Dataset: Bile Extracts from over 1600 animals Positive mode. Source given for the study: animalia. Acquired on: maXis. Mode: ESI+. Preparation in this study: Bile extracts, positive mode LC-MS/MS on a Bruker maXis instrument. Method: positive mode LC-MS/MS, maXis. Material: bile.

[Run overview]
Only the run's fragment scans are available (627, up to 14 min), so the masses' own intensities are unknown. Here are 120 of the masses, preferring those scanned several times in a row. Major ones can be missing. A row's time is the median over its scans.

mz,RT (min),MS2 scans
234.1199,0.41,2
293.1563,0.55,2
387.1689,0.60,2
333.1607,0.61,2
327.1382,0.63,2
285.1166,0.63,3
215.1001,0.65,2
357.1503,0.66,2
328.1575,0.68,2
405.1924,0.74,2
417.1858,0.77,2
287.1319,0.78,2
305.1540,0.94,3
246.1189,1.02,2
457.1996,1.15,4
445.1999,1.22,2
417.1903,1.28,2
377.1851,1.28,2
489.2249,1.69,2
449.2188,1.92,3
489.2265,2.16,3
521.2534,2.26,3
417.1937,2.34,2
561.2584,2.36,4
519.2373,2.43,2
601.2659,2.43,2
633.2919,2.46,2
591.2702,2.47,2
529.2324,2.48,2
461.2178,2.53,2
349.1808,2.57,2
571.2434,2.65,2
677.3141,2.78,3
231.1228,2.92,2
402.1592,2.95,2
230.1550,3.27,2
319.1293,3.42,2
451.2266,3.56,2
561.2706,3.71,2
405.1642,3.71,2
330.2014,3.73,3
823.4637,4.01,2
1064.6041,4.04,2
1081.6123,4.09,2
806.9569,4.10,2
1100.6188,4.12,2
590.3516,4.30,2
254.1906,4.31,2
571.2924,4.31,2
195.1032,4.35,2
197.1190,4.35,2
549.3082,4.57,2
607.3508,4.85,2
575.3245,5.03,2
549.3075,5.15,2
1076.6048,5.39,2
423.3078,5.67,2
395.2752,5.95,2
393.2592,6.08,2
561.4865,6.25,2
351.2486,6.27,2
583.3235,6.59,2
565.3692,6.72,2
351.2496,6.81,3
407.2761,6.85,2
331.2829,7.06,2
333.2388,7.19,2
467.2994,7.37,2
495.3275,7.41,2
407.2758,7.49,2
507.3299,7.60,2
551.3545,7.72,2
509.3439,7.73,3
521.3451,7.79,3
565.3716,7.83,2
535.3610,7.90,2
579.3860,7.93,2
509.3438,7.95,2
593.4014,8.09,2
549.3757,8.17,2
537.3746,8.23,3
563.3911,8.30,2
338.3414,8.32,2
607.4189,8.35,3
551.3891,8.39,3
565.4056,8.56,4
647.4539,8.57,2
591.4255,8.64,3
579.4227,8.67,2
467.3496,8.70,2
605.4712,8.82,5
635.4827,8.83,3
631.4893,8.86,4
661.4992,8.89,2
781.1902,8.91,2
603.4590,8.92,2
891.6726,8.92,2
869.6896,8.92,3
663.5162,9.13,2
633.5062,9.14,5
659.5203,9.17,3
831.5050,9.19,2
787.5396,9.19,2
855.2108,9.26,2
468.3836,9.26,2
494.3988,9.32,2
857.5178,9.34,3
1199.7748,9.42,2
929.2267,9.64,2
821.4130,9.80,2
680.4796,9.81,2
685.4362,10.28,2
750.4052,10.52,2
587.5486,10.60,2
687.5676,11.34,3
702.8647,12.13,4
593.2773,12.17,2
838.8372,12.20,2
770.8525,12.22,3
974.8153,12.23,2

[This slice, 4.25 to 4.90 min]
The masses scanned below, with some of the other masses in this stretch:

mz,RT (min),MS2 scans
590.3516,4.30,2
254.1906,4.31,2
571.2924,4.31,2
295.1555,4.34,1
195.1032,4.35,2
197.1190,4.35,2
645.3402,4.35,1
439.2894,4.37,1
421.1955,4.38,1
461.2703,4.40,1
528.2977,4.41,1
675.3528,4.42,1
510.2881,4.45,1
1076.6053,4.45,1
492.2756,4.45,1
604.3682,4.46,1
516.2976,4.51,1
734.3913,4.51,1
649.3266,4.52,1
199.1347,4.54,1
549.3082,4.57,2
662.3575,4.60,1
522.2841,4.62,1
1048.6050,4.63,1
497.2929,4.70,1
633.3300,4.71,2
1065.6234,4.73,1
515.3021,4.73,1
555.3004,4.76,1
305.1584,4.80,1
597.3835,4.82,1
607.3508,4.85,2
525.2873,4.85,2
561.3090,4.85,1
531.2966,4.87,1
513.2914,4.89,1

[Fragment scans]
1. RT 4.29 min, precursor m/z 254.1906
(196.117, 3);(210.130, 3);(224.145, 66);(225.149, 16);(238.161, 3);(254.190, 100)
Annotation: Tentative formulas, best first: C18H24N+, score 0.86. Top candidate: [M+H]+ of C18H23N. Assuming C18H24N+: fragment formulas: 238.161 C17H20N+, 224.145 C16H18N+.

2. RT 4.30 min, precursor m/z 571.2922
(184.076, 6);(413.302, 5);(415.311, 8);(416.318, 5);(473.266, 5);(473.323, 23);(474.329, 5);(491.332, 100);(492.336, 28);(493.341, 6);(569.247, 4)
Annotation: C27H48NaO9S+; most likely C27H48O9S as [M+Na]+. No structure assigned.
Peak formulas, by exact mass: 473.323 C27H46NaO5+ loss of H2O4S; 491.332 C27H48NaO6+ loss of SO3

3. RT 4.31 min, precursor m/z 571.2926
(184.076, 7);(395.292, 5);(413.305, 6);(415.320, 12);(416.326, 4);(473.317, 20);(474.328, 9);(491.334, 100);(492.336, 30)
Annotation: C27H48NaO9S+; most likely C27H48O9S as [M+Na]+. No structure assigned.
Peak formulas, by exact mass: 491.334 C27H48NaO6+ loss of SO3

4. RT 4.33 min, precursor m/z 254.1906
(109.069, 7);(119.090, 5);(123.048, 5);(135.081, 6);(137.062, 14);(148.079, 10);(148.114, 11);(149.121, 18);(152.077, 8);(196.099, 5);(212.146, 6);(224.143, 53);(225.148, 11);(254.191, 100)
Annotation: Ion formula C18H24N+; adduct and structure open. A better scan would help confirm this.

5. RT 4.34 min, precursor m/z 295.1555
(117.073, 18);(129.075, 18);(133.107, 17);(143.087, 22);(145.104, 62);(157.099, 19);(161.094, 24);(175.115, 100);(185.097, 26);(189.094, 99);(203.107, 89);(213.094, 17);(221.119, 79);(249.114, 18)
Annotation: Precursor loses C2H6O to 249.114.

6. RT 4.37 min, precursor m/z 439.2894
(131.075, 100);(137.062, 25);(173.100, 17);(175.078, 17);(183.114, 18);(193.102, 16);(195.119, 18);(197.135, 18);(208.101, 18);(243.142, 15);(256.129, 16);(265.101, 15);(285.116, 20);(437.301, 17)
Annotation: Best ion formula, uncertain: C21H43O9+. This ion alone may not settle the call. Much of the strong signal is not assigned to this ion.

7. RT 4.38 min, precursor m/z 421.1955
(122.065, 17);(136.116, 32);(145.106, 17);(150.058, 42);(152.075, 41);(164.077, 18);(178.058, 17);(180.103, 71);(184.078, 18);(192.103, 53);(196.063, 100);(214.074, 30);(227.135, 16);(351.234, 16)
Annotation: Best ion formula, uncertain: C21H34KO6+. This ion alone may not settle the call. Much of the strong signal is not assigned to this ion.

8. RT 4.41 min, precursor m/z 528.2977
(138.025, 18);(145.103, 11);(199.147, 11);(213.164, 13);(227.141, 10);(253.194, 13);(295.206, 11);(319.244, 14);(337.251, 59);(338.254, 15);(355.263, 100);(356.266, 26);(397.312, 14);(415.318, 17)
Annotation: Best ion formula, uncertain: C27H46NO7S+.
Peak formulas, by exact mass: 199.147 C15H19+; 213.164 C16H21+; 227.141 C16H19O+; 253.194 C19H25+; 295.206 C18H31OS+; 337.251 C24H33O+; 397.312 C24H45O2S+

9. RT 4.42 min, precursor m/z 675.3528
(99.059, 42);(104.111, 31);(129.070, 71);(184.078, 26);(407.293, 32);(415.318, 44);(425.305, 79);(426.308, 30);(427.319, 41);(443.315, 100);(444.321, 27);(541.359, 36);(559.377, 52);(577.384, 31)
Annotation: Best ion formula, uncertain: C35H56KO10+. This ion alone may not settle the call.
Peak formulas, by exact mass: 129.070 C10H9+; 415.318 C27H43O3+; 559.377 C32H56KO5+

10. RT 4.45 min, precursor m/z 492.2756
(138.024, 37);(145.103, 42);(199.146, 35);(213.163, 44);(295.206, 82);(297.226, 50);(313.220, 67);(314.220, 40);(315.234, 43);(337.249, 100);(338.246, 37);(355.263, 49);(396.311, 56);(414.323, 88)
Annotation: Best ion formula, uncertain: C25H43NNaO5S+. This ion alone may not settle the call.
Peak formulas, by exact mass: 145.103 C8H17S+; 297.226 C18H33OS+; 313.220 C18H33O2S+; 337.249 C22H34NaO+

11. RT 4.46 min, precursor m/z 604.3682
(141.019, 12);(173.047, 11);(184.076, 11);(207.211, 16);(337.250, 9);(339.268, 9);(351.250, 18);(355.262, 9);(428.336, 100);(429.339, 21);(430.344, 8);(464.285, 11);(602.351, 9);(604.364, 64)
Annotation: Best ion formula, uncertain: C26H58N3O8S2+. This ion alone may not settle the call.
Peak formulas, by exact mass: 141.019 C6H5O4+; 207.211 C15H27+; 337.250 C16H37N2O3S+; 464.285 C23H46NO4S2+; 604.364 C26H58N3O8S2+ precursor

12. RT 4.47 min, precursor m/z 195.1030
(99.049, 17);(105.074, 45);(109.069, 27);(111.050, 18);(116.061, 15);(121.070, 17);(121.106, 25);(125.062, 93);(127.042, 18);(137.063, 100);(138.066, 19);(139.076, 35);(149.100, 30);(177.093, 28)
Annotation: Precursor loses H2O to 177.093, C5H8 to 127.042.

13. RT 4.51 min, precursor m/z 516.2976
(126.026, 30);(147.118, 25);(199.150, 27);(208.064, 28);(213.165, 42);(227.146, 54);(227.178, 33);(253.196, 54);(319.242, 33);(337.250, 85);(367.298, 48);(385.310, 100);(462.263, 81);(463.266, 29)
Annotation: [M+H]+ of C26H45NO7S; best candidate, uncertain: CC(CC(O)C(=O)NCCS(=O)(=O)O)C1CCC2C3C(O)CC4CC(O)CCC4(C)C3CCC12C. Class: Steroids and steroid derivatives. A better scan would help confirm this.
Peak formulas, by exact mass: 147.118 C11H15+; 199.150 C12H23S+; 208.064 C7H14NO4S+; 227.146 C13H23OS+; 227.178 C17H23+; 337.250 C24H33O+; 385.310 C23H45O2S+
Structure candidates for C26H45NO7S [M+H]+, most likely first: CC(CC(O)C(=O)NCCS(=O)(=O)O)C1CCC2C3C(O)CC4CC(O)CCC4(C)C3CCC12C (0.50); something else (0.50)

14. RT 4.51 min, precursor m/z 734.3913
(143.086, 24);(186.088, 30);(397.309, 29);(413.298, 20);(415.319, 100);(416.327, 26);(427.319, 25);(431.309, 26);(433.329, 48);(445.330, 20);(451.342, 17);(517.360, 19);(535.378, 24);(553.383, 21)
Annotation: Fragments with one fitting formula: 143.086 C11H11+.

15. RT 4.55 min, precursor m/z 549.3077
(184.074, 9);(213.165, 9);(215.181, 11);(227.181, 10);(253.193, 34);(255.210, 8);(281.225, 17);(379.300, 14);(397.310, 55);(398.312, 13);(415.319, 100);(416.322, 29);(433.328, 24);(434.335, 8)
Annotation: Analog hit: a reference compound | CC(CCC(CCO)OS(=O)(=O)O)C1CCC2C3C(O)CC4CC(O)CCC4(C)C3CC(O)C12C | [M+H]+ | delta +30.0106 | +CH2O. Ion C27H49O9S+, neutral C27H48O9S. The scaffold is a hypothesis.
Peak formulas, by exact mass: 253.193 C19H25+; 255.210 C19H27+; 281.225 C21H29+; 379.300 C24H43OS+; 397.310 C24H45O2S+

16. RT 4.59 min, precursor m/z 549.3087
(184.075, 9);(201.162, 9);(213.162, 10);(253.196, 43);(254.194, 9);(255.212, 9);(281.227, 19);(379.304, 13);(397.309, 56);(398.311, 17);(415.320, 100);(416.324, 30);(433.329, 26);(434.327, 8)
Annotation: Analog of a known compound (CC(CCCC(C)(O)COS(=O)(=O)O)C1CCC2C3C(O)CC4CC(O)CCC4(C)C3CC(O)C12C); mass difference +15.9949, +O. Likely C27H48O9S, observed as [M+H]+. Suggests an extra oxygen (hydroxylated or oxidized form). The scaffold is a hypothesis.
Peak formulas, by exact mass: 201.162 C15H21+; 213.162 C16H21+; 397.309 C24H45O2S+; 415.320 C24H47O3S+

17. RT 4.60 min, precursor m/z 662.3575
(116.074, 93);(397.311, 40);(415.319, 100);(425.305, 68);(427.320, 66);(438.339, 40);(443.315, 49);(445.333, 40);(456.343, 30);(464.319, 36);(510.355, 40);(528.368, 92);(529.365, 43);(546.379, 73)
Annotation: C32H56NO11S+; most likely C32H55NO11S as [M+H]+. No structure assigned. This ion alone may not settle the call.
Peak formulas, by exact mass: 415.319 C27H43O3+; 425.305 C25H45O3S+; 528.368 C29H54NO5S+; 546.379 C29H56NO6S+

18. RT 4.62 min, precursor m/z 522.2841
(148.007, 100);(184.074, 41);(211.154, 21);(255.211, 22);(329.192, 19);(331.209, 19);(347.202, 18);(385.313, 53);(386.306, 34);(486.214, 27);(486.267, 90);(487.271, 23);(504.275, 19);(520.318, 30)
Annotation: Precursor loses H2O to 504.275, 2 H2O to 486.267. Tentative formulas, best first: C26H45NNaO6S+, score 0.29.

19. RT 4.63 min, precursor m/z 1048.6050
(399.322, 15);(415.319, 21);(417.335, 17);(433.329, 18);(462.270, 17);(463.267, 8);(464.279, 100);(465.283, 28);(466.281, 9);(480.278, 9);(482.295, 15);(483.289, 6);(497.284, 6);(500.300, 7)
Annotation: [2M+NH4]+ of C26H45NO7S; probably Taurocholic acid, CC(CCC(=O)NCCS(=O)(=O)O)C1CCC2C3C(O)CC4CC(O)CCC4(C)C3CC(O)C12C or a near isomer. This ion alone may not settle the call.

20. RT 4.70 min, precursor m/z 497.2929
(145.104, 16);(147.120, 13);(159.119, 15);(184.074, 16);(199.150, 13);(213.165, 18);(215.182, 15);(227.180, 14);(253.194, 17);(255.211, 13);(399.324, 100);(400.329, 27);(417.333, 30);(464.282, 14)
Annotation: Ion formula C27H45O6S+; adduct and structure open.
Peak formulas, by exact mass: 145.104 C8H17S+; 147.120 C8H19S+; 159.119 C9H19S+; 199.150 C12H23S+; 215.182 C13H27S+; 253.194 C19H25+; 399.324 C27H43O2+ loss of H2O4S; 417.333 C27H45O3+ loss of SO3

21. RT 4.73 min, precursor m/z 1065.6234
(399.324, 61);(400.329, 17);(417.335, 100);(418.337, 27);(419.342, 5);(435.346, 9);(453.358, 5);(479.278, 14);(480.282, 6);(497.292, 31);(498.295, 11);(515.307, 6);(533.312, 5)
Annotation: Ion formula C54H97O16S2+; adduct and structure open.
Peak formulas, by exact mass: 399.324 C27H43O2+; 417.335 C27H45O3+
Structure candidates for C27H48O8S [2M+H]+, most likely first: 5b-Cyprinol sulfate, CC(CCCC(CO)COS(=O)(=O)O)C1CCC2C3C(O)CC4CC(O)CCC4(C)C3CC(O)C12C (0.24); CC(CCCC(CO)COS(=O)(=O)O)C1CCC2C3C(O)CC4CC(O)CCC4(C)C3C(O)CC12C (0.07); CC(CCCC(C)(O)COS(=O)(=O)O)C1CCC2C3C(O)CC4CC(O)CCC4(C)C3CC(O)C12C (0.03); something else (0.66)

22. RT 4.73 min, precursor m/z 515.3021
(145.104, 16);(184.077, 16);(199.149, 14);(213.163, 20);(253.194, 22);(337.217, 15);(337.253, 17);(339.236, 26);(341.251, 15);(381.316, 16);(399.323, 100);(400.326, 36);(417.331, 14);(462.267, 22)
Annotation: Ion formula C27H47O7S+; adduct and structure open.
Peak formulas, by exact mass: 145.104 C8H17S+; 213.163 C16H21+; 253.194 C19H25+; 337.217 C20H33O2S+; 341.251 C20H37O2S+; 381.316 C24H45OS+

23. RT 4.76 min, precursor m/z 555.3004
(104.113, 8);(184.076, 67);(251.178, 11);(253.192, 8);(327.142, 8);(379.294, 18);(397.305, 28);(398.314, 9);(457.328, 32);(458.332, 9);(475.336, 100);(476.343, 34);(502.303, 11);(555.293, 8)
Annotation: Precursor loses HPO3 to 475.336, H3PO4 to 457.328.

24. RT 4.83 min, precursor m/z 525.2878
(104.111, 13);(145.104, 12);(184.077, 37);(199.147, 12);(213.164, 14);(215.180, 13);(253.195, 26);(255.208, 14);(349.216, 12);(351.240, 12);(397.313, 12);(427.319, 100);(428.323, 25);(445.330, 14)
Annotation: Precursor loses SO3 to 445.330.

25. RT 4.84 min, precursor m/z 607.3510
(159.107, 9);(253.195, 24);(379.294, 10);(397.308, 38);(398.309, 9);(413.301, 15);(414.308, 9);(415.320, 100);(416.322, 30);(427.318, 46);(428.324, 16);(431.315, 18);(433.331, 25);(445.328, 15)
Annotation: Best ion formula, uncertain: C33H51O10+. A better scan would help confirm this.
Peak formulas, by exact mass: 253.195 C19H25+; 397.308 C27H41O2+; 413.301 C27H41O3+; 415.320 C27H43O3+; 427.318 C28H43O3+; 431.315 C27H43O4+; 433.331 C27H45O4+; 445.328 C28H45O4+

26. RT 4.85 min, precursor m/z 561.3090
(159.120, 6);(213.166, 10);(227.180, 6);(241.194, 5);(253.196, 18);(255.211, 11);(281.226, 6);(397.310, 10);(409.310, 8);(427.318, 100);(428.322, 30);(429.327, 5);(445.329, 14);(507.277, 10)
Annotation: Level 3: related to the [M+H-H2O]+ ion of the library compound, CC(CCCC(C)(O)COS(=O)(=O)O)C1CCC2C3C(O)CC4CC(O)CCC4(C)C3CC(O)C12C, with +CH2O2 (+46.0055 Da). Ion formula C28H49O9S+. The scaffold is a hypothesis.
Peak formulas, by exact mass: 159.120 C9H19S+; 213.166 C13H25S+; 227.180 C17H23+; 241.194 C18H25+; 255.211 C19H27+; 281.226 C21H29+; 409.310 C25H45O2S+; 507.277 C28H43O6S+ loss of 3 H2O

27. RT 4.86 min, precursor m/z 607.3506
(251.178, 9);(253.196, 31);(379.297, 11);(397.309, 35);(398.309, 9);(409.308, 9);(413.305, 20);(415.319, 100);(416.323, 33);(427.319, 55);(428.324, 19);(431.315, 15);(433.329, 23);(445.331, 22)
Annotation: Best ion formula, uncertain: C33H51O10+. A better scan would help confirm this.
Peak formulas, by exact mass: 251.178 C19H23+; 253.196 C19H25+; 379.297 C27H39O+; 397.309 C27H41O2+; 409.308 C28H41O2+; 413.305 C27H41O3+; 415.319 C27H43O3+; 427.319 C28H43O3+; 431.315 C27H43O4+; 433.329 C27H45O4+; 445.331 C28H45O4+

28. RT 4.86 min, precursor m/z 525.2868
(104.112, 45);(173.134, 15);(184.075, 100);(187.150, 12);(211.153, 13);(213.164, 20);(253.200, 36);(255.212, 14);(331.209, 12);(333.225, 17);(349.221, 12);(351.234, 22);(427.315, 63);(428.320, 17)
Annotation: No confident match or formula.

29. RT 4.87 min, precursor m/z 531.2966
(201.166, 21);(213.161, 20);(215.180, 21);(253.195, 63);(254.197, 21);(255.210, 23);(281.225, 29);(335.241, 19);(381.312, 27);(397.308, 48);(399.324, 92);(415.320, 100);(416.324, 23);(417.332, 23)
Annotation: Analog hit: a known compound | CC(CCCC(C)(O)COS(=O)(=O)O)C1CCC2C3C(O)CC4CC(O)CCC4(C)C3CC(O)C12C | [M+H-2H2O]+ | delta +34.0055 | +H2O2. Ion formula C27H47O8S+. The link is tentative.
Peak formulas, by exact mass: 201.166 C12H25S+; 213.161 C16H21+; 215.180 C16H23+; 253.195 C19H25+; 255.210 C19H27+; 281.225 C21H29+; 415.320 C24H47O3S+

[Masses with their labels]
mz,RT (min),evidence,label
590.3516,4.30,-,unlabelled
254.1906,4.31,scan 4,probably C18H24N+
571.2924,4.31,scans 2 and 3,probably C27H48O9S [M+Na]+
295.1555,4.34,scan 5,unlabelled
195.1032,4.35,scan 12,unlabelled
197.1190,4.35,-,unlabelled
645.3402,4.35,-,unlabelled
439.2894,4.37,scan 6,tentatively C21H43O9+ (the spectrum may be mixed)
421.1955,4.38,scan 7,tentatively C21H34KO6+ (the spectrum may be mixed)
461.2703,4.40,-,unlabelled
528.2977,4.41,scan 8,tentatively C27H46NO7S+
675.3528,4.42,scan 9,tentatively C35H56KO10+
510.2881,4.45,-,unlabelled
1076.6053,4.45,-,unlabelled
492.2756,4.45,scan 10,tentatively C25H43NNaO5S+
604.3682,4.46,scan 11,tentatively C26H58N3O8S2+
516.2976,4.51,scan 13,"tentatively CC(CC(O)C(=O)NCCS(=O)(=O)O)C1CCC2C3C(O)CC4CC(O)CCC4(C)C3CCC12C, C26H45NO7S [M+H]+"
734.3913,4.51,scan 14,unlabelled
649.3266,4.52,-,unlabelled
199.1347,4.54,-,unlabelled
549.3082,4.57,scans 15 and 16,probably C27H48O9S [M+H]+
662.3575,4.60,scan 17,probably C32H55NO11S [M+H]+
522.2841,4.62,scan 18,unlabelled
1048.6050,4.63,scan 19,"likely Taurocholic acid or an isomer, C26H45NO7S [2M+NH4]+"
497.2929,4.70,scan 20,C27H45O6S+
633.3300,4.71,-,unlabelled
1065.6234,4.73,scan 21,C54H97O16S2+
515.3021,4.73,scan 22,C27H47O7S+
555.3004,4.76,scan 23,unlabelled
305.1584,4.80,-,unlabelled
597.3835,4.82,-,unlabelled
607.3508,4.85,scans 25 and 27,tentatively C33H51O10+
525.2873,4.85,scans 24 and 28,unlabelled
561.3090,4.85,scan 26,C28H49O9S+
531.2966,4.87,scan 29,C27H47O8S+
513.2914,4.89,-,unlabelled